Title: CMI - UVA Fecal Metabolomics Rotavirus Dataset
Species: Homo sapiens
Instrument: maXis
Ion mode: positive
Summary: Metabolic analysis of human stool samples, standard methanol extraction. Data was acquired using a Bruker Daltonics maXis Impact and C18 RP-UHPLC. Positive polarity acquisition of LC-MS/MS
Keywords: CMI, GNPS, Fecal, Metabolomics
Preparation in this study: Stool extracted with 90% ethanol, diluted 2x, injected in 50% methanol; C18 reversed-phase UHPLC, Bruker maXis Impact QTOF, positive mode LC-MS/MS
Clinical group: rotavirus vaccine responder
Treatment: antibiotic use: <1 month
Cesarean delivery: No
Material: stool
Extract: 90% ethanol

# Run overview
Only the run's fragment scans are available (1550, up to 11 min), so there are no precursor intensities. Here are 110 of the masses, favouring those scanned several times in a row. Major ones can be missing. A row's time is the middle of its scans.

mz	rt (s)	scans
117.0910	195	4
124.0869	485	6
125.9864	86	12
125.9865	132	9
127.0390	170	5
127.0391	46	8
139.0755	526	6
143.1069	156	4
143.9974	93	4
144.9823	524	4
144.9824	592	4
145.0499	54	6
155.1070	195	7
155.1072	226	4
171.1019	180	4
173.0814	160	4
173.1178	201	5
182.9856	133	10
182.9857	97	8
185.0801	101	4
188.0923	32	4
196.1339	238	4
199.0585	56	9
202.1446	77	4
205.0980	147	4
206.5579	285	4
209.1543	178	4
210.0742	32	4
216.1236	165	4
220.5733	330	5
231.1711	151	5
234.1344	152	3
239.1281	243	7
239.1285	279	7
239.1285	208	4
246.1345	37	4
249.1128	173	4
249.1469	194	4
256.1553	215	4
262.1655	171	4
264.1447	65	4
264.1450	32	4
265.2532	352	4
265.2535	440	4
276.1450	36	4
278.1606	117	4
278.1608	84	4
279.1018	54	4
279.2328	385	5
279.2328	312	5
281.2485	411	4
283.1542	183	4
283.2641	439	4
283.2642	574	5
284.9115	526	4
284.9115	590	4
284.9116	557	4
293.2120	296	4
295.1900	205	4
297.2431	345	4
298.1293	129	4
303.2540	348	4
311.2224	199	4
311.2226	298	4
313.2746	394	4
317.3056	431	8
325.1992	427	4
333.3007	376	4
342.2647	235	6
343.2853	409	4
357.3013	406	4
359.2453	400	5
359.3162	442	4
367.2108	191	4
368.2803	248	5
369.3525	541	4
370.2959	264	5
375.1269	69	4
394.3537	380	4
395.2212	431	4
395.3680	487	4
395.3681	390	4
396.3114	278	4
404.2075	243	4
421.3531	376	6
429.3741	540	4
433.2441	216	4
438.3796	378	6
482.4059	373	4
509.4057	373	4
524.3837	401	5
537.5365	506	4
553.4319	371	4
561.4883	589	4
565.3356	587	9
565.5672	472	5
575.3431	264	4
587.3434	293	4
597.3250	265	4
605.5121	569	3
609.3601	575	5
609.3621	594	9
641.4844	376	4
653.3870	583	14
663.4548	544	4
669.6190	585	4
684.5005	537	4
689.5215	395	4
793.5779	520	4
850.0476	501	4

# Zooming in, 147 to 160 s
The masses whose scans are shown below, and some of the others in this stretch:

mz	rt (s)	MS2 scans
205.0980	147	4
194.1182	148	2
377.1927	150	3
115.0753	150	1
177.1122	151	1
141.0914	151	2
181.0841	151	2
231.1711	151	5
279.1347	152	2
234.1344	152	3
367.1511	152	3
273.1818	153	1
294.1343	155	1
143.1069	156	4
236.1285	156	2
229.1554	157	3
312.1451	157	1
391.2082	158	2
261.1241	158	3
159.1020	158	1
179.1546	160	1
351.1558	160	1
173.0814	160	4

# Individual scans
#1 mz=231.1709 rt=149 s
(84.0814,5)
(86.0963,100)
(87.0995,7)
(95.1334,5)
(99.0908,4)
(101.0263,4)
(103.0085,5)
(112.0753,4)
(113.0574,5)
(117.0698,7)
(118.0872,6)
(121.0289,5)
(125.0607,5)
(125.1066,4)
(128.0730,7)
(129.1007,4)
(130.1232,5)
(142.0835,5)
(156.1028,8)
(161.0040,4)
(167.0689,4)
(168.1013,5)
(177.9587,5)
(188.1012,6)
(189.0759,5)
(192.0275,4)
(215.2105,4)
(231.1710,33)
C11H23N2O3+; most likely C11H22N2O3 as [M+H]+. No structure assigned. Class: Carboxylic acids and derivatives.
Assigned peaks: 231.1710 C11H23N2O3+ precursor | 168.1013 C9H14NO2+ | 156.1028 C8H14NO2+ (C3H9NO lost) | 130.1232 C7H16NO+ | 125.1066 C7H13N2+ | 125.0607 C7H9O2+ | 121.0289 C7H5O2+ | 118.0872 C5H12NO2+ | 117.0698 C9H9+ | 112.0753 C6H10NO+ | 86.0963 C5H12N+ | 84.0814 C5H10N+

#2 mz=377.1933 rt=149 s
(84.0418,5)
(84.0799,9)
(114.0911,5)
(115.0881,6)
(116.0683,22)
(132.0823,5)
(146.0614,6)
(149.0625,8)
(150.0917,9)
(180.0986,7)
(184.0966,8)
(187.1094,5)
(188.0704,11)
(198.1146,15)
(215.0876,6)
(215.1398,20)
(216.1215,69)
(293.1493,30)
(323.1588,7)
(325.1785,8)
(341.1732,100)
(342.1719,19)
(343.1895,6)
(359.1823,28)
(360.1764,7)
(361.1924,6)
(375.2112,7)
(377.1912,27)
Best ion formula, uncertain: C16H29N2O8+. This scan alone may not settle the call.

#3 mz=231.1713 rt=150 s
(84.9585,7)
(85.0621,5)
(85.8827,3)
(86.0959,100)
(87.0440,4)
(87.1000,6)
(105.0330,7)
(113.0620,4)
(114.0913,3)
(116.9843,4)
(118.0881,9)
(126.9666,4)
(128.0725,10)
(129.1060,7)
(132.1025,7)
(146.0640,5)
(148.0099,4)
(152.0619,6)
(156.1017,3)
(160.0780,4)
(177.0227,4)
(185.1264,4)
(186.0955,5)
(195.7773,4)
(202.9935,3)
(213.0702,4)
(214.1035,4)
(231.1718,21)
C11H23N2O3+; most likely C11H22N2O3 as [M+H]+. No structure assigned. Class: Carboxylic acids and derivatives.
Assigned peaks: 231.1718 C11H23N2O3+ precursor | 132.1025 C6H14NO2+ (C5H9NO lost) | 105.0330 C7H5O+ | 86.0959 C5H12N+

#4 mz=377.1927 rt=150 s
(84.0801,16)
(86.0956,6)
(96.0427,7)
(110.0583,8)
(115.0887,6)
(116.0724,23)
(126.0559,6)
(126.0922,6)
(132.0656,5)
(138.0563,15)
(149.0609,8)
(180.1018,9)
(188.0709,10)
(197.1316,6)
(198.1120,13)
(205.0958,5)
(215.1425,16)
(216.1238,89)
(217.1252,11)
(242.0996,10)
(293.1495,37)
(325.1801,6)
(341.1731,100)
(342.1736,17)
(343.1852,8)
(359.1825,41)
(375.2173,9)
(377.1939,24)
C16H29N2O8+; most likely C16H28N2O8 as [M+H]+. No structure assigned. Class: Carboxylic acids and derivatives.
Assigned peaks: 377.1939 C16H29N2O8+ precursor | 359.1825 C16H27N2O7+ (H2O lost) | 293.1495 C15H21N2O4+ | 216.1238 C10H18NO4+ | 215.1425 C15H19O+ | 198.1120 C10H16NO3+ | 197.1316 C15H17+ | 188.0709 C11H10NO2+ | 180.1018 C10H14NO2+ | 132.0656 C5H10NO3+ | 126.0922 C7H12NO+ | 126.0559 C6H8NO2+ | 86.0956 C5H12N+ | 84.0801 C5H10N+
Possible structures for C16H28N2O8 [M+H]+ (probability): CC(C)C(NCC(=O)C(O)C(O)C(O)CO)C(=O)N1CCCC1C(=O)O (in silico) 0.11 | not listed 0.89

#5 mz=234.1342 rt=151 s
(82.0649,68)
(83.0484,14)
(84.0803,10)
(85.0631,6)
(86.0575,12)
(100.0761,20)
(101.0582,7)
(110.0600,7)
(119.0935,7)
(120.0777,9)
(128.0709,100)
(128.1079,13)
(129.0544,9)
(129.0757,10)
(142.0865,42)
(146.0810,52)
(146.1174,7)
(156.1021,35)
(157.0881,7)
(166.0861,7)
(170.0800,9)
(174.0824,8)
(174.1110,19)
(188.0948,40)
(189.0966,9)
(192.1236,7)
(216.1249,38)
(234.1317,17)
C10H20NO5+; most likely C10H19NO5 as [M+H]+. No structure assigned. Class: Carboxylic acids and derivatives.
Assigned peaks: 234.1317 C10H20NO5+ precursor | 192.1236 C8H18NO4+ (C2H2O lost) | 166.0861 C9H12NO2+ | 156.1021 C8H14NO2+ (C2H6O3 lost) | 146.1174 C7H16NO2+ (C3H4O3 lost) | 146.0810 C6H12NO3+ (C4H8O2 lost) | 142.0865 C7H12NO2+ (C3H8O3 lost) | 129.0544 C6H9O3+ | 128.1079 C7H14NO+ | 128.0709 C6H10NO2+ | 110.0600 C6H8NO+ | 100.0761 C5H10NO+ | 84.0803 C5H10N+ | 83.0484 C5H7O+ | 82.0649 C5H8N+

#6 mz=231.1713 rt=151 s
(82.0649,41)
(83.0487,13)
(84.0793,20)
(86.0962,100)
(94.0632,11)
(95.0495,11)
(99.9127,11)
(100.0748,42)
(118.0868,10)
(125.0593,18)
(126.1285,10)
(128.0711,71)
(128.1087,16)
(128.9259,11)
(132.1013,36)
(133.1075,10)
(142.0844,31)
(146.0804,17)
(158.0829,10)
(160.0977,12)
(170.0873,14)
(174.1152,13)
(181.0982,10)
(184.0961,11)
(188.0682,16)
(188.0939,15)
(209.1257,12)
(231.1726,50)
Fragments with one fitting formula: 128.0711 C6H10NO2+, 118.0868 C5H12NO2+, 95.0495 C6H7O+, 86.0962 C5H12N+, 82.0649 C5H8N+. No confident formula. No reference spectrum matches.

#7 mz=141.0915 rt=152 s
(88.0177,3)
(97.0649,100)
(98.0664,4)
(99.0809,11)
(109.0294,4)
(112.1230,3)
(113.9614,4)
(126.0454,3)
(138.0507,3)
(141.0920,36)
C8H13O2+; most likely C8H12O2 as [M+H]+. No structure assigned.
Assigned peaks: 141.0920 C8H13O2+ precursor | 99.0809 C6H11O+ (C2H2O lost) | 97.0649 C6H9O+ (C2H4O lost)

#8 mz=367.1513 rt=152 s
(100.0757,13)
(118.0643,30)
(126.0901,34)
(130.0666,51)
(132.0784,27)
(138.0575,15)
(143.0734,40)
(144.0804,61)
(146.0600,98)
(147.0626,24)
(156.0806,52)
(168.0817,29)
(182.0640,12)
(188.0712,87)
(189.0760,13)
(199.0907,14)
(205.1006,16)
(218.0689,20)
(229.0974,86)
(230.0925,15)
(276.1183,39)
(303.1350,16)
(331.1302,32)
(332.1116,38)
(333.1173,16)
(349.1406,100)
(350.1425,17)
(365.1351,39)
[M+H]+ of C17H22N2O7; probably 1-beta-D-Glucopyranosyl-L-tryptophan, NC(Cc1cn(C2OC(CO)C(O)C(O)C2O)c2ccccc12)C(=O)O or a near isomer.
Assigned peaks: 349.1406 C17H21N2O6+ (H2O lost) | 331.1302 C17H19N2O5+ (2 H2O lost) | 303.1350 C16H19N2O4+ (CH2O2 + H2O lost) | 229.0974 C13H13N2O2+ | 218.0689 C11H10N2O3+• | 205.1006 C16H13+ | 188.0712 C11H10NO2+ | 168.0817 C12H10N+ | 156.0806 C11H10N+ | 146.0600 C9H8NO+ | 144.0804 C10H10N+ | 143.0734 C10H9N+• | 118.0643 C8H8N+ | 100.0757 C5H10NO+

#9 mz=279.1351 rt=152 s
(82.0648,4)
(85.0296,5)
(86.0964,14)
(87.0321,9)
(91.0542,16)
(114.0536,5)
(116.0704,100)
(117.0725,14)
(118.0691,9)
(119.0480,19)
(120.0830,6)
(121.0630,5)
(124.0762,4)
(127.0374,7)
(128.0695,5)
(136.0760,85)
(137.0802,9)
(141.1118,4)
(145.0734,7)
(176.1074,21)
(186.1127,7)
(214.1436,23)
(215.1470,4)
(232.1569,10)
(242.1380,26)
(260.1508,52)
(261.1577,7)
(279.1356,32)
Tentatively tyrosyl-proline, NC(Cc1ccc(O)cc1)C(=O)N1CCCC1C(=O)O or a related isomer (C14H18N2O4, [M+H]+). Class: Carboxylic acids and derivatives.
Assigned peaks: 279.1356 C14H19N2O4+ precursor | 186.1127 C9H16NO3+ (C5H3NO lost) | 176.1074 C11H14NO+ | 136.0760 C8H10NO+ | 116.0704 C5H10NO2+ | 91.0542 C7H7+ | 86.0964 C5H12N+

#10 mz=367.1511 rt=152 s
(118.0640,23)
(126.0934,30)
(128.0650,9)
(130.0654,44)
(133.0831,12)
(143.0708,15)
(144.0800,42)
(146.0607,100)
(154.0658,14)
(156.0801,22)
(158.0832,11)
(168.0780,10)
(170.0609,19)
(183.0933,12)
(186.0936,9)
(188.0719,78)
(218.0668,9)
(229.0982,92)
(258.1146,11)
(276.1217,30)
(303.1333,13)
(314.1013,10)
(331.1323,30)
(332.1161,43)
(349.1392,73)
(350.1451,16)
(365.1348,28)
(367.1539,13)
Tentatively 1-beta-D-Glucopyranosyl-L-tryptophan, NC(Cc1cn(C2OC(CO)C(O)C(O)C2O)c2ccccc12)C(=O)O (C17H22N2O7, [M+H]+). Class: Nucleoside and nucleotide analogues.
Assigned peaks: 367.1539 C17H23N2O7+ precursor | 349.1392 C17H21N2O6+ (H2O lost) | 303.1333 C16H19N2O4+ (CH2O2 + H2O lost) | 229.0982 C13H13N2O2+ | 218.0668 C8H12NO6+ | 170.0609 C11H8NO+ | 168.0780 C9H12O3+• | 158.0832 C10H10N2+• | 156.0801 C11H10N+ | 154.0658 C11H8N+ | 146.0607 C9H8NO+ | 144.0800 C10H10N+ | 143.0708 C7H11O3+ | 130.0654 C9H8N+
Possible structures for C17H22N2O7 [M+H]+ (probability): 1-beta-D-Glucopyranosyl-L-tryptophan, NC(Cc1cn(C2OC(CO)C(O)C(O)C2O)c2ccccc12)C(=O)O 0.68 | Tryptophan 2-C-mannoside, NC(Cc1c(C2OC(CO)C(O)C(O)C2O)[nH]c2ccccc12)C(=O)O 0.09 | not listed 0.23

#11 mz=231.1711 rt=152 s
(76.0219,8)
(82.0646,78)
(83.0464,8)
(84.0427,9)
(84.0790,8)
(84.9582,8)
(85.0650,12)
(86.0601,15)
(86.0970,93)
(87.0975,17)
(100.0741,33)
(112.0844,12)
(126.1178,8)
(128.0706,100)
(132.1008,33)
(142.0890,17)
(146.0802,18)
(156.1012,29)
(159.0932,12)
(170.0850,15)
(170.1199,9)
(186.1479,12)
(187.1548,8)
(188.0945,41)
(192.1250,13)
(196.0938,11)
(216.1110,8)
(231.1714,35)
Best ion formula, uncertain: C11H23N2O3+.
Assigned peaks: 231.1714 C11H23N2O3+ precursor | 156.1012 C8H14NO2+ (C3H9NO lost) | 128.0706 C6H10NO2+ | 86.0970 C5H12N+ | 86.0601 C4H8NO+ | 85.0650 C5H9O+ | 82.0646 C5H8N+

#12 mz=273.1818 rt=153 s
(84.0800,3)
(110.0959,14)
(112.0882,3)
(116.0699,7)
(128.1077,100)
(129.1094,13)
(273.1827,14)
C13H25N2O4+; most likely C13H24N2O4 as [M+H]+. No structure assigned. Class: Carboxylic acids and derivatives.
Assigned peaks: 273.1827 C13H25N2O4+ precursor | 128.1077 C7H14NO+ | 116.0699 C5H10NO2+ | 110.0959 C7H12N+
Possible structures for C13H24N2O4 [M+H]+ (probability): CC1CN(CC(=O)NC(C(=O)O)C(C)C)CC(C)O1 0.15 | not listed 0.85

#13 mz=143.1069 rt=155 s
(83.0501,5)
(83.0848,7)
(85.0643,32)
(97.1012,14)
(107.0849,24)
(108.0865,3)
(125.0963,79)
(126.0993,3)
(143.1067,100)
C8H15O2+; most likely C8H14O2 as [M+H]+. No structure assigned.
Assigned peaks: 143.1067 C8H15O2+ precursor | 125.0963 C8H13O+ (H2O lost) | 107.0849 C8H11+ (2 H2O lost) | 97.1012 C7H13+ (CH2O2 lost) | 85.0643 C5H9O+ (C3H6O lost) | 83.0848 C6H11+ (C2H4O2 lost) | 83.0501 C5H7O+ (C3H8O lost)

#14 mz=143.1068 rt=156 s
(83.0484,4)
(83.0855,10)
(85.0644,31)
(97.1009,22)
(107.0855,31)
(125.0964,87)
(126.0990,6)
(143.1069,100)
C8H15O2+; most likely C8H14O2 as [M+H]+. No structure assigned.
Assigned peaks: 143.1069 C8H15O2+ precursor | 125.0964 C8H13O+ (H2O lost) | 107.0855 C8H11+ (2 H2O lost) | 97.1009 C7H13+ (CH2O2 lost) | 85.0644 C5H9O+ (C3H6O lost) | 83.0855 C6H11+ (C2H4O2 lost) | 83.0484 C5H7O+ (C3H8O lost)

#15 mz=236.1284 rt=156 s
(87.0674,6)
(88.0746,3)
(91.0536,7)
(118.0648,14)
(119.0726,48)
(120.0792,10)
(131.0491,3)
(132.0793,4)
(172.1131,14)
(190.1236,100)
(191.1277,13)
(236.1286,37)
C13H18NO3+; most likely C13H17NO3 as [M+H]+. No structure assigned. Class: Carboxylic acids and derivatives.
Assigned peaks: 236.1286 C13H18NO3+ precursor | 190.1236 C12H16NO+ (CH2O2 lost) | 172.1131 C12H14N+ (CH2O2 + H2O lost) | 119.0726 C8H9N+• | 118.0648 C8H8N+ | 91.0536 C7H7+
Possible structures for C13H17NO3 [M+H]+ (probability): CC(=O)C(C)NC(Cc1ccccc1)C(=O)O (in silico) 0.19 | not listed 0.81

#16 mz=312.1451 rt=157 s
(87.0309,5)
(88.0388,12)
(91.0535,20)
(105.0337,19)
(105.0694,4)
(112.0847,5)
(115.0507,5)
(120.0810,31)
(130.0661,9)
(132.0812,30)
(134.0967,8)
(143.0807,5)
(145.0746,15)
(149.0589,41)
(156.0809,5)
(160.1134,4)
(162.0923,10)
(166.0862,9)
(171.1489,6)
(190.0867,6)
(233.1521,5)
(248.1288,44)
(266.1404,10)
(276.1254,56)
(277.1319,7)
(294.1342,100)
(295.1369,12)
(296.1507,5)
C15H22NO6+; most likely C15H21NO6 as [M+H]+. No structure assigned.
Assigned peaks: 294.1342 C15H20NO5+ (H2O lost) | 248.1288 C14H18NO3+ (CH2O2 + H2O lost) | 190.0867 C11H12NO2+ | 166.0862 C9H12NO2+ | 162.0923 C10H12NO+ | 156.0809 C11H10N+ | 149.0589 C9H9O2+ | 134.0967 C9H12N+ | 132.0812 C9H10N+ | 130.0661 C9H8N+ | 120.0810 C8H10N+ | 105.0694 C8H9+ | 105.0337 C7H5O+ | 91.0535 C7H7+ | 88.0388 C3H6NO2+
Possible structures for C15H21NO6 [M+H]+ (probability): CC1OC(O)(CNC(Cc2ccccc2)C(=O)O)C(O)C1O (in silico) 0.13 | not listed 0.87

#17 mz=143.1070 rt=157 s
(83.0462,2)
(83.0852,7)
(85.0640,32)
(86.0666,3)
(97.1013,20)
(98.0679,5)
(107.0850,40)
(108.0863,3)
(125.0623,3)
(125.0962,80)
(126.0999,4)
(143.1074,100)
C8H15O2+; most likely C8H14O2 as [M+H]+. No structure assigned. This scan alone may not settle the call.
Assigned peaks: 143.1074 C8H15O2+ precursor | 125.0962 C8H13O+ (H2O lost) | 107.0850 C8H11+ (2 H2O lost) | 97.1013 C7H13+ (CH2O2 lost) | 85.0640 C5H9O+ (C3H6O lost) | 83.0852 C6H11+ (C2H4O2 lost)
Possible structures for C8H14O2 [M+H]+ (probability): gamma-Octanolactone, CCCCC1CCC(=O)O1 0.09 | 3,6-Octanedione, CCC(=O)CCC(=O)CC 0.04 | 6-methylheptane-2,5-dione, CC(=O)CCC(=O)C(C)C 0.03 | 3-methylheptane-2,6-dione, CC(=O)CCC(C)C(C)=O 0.03 | 2,5-Octanedione, CCCC(=O)CCC(C)=O 0.03 | not listed 0.78

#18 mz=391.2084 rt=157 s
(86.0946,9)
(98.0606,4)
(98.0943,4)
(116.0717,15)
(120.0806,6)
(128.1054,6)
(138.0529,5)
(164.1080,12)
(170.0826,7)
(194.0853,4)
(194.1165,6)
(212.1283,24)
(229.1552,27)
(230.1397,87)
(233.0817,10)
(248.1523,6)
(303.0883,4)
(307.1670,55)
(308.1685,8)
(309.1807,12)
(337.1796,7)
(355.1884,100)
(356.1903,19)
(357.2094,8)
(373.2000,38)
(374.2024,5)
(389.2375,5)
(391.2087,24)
Best ion formula, uncertain: C17H31N2O8+. This scan alone may not settle the call.

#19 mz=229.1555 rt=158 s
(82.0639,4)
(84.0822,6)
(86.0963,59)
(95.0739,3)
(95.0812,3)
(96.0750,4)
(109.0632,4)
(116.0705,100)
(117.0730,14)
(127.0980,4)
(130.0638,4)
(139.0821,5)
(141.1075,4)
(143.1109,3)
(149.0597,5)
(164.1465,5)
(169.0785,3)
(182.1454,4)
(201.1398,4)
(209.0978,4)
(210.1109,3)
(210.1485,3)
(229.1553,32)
C11H21N2O3+; most likely C11H20N2O3 as [M+H]+. No structure assigned. Class: Carboxylic acids and derivatives. This scan alone may not settle the call.
Assigned peaks: 229.1553 C11H21N2O3+ precursor | 116.0705 C5H10NO2+ | 86.0963 C5H12N+
Possible structures for C11H20N2O3 [M+H]+ (probability): H-Ile-Pro-OH, CCC(C)C(N)C(=O)N1CCCC1C(=O)O 0.17 | Leucylproline, CC(C)CC(N)C(=O)N1CCCC1C(=O)O 0.13 | not listed 0.70

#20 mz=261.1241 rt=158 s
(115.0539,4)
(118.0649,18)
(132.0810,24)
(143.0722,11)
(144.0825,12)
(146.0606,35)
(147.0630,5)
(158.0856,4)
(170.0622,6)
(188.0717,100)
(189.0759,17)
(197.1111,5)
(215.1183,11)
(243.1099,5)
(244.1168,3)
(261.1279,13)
C14H17N2O3+; most likely C14H16N2O3 as [M+H]+. No structure assigned. This scan alone may not settle the call.
Assigned peaks: 215.1183 C13H15N2O+ (CH2O2 lost) | 188.0717 C11H10NO2+ (C3H7NO lost) | 146.0606 C9H8NO+ | 143.0722 C10H9N+• | 132.0810 C9H10N+ | 118.0649 C8H8N+ | 115.0539 C9H7+

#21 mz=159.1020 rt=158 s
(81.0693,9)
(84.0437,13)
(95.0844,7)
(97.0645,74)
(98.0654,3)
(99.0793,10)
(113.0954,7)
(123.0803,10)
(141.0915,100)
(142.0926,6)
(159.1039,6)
C8H15O3+; most likely C8H14O3 as [M+H]+. No structure assigned.
Assigned peaks: 141.0915 C8H13O2+ (H2O lost) | 123.0803 C8H11O+ (2 H2O lost) | 113.0954 C7H13O+ (CH2O2 lost) | 97.0645 C6H9O+ (C2H6O2 lost) | 81.0693 C6H9+ (C2H6O3 lost)
Possible structures for C8H14O3 [M+H]+ (probability): 7-keto-n-caprylic acid, CC(=O)CCCCCC(=O)O 0.10 | not listed 0.90

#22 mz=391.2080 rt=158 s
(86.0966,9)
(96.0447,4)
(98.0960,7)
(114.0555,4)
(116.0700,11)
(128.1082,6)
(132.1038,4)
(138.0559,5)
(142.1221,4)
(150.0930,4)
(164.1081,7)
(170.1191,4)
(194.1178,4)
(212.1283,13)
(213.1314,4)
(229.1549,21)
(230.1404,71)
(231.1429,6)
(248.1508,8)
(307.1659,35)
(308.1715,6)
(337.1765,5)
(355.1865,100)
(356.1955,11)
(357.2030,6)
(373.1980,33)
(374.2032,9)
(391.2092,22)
C17H31N2O8+; most likely C17H30N2O8 as [M+H]+. No structure assigned. Class: Carboxylic acids and derivatives.
Assigned peaks: 391.2092 C17H31N2O8+ precursor | 373.1980 C17H29N2O7+ (H2O lost) | 356.1955 C17H28N2O6+• | 355.1865 C17H27N2O6+ (2 H2O lost) | 337.1765 C17H25N2O5+ (3 H2O lost) | 307.1659 C16H23N2O4+ | 229.1549 C11H21N2O3+ | 212.1283 C11H18NO3+ | 164.1081 C10H14NO+ | 138.0559 C7H8NO2+ | 116.0700 C5H10NO2+ | 98.0960 C6H12N+ | 86.0966 C5H12N+
Possible structures for C17H30N2O8 [M+H]+ (probability): CC(C)CC(NCC(=O)C(O)C(O)C(O)CO)C(=O)N1CCCC1C(=O)O (in silico) 0.17 | CCC(C)C(NCC(=O)C(O)C(O)C(O)CO)C(=O)N1CCCC1C(=O)O (in silico) 0.03 | not listed 0.80

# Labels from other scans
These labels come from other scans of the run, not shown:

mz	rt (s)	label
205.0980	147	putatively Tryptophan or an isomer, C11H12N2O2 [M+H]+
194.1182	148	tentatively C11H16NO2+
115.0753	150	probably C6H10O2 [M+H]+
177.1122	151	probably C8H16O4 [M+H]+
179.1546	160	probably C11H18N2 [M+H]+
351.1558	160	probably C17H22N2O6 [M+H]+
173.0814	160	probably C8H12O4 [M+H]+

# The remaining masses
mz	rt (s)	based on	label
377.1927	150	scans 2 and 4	probably C16H28N2O8 [M+H]+
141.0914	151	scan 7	probably C8H12O2 [M+H]+
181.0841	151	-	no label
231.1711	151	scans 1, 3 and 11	probably C11H22N2O3 [M+H]+
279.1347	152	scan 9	tentatively tyrosyl-proline or an isomer, C14H18N2O4 [M+H]+
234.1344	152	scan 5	probably C10H19NO5 [M+H]+
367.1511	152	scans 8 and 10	likely 1-beta-D-Glucopyranosyl-L-tryptophan or an isomer, C17H22N2O7 [M+H]+
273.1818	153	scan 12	probably C13H24N2O4 [M+H]+
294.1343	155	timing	probably [M+H-H2O]+ of the molecule that gives 312.1451 (C15H21NO6)
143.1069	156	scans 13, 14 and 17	probably C8H14O2 [M+H]+
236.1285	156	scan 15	probably C13H17NO3 [M+H]+
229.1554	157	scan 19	probably C11H20N2O3 [M+H]+
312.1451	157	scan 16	probably C15H21NO6 [M+H]+
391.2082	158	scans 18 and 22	probably C17H30N2O8 [M+H]+
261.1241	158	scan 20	probably C14H16N2O3 [M+H]+
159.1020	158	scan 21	probably C8H14O3 [M+H]+

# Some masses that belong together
- At 157 s, 2 masses probably come from one molecule, C15H21NO6: 312.1451 [M+H]+ and 294.1343 [M+H-H2O]+.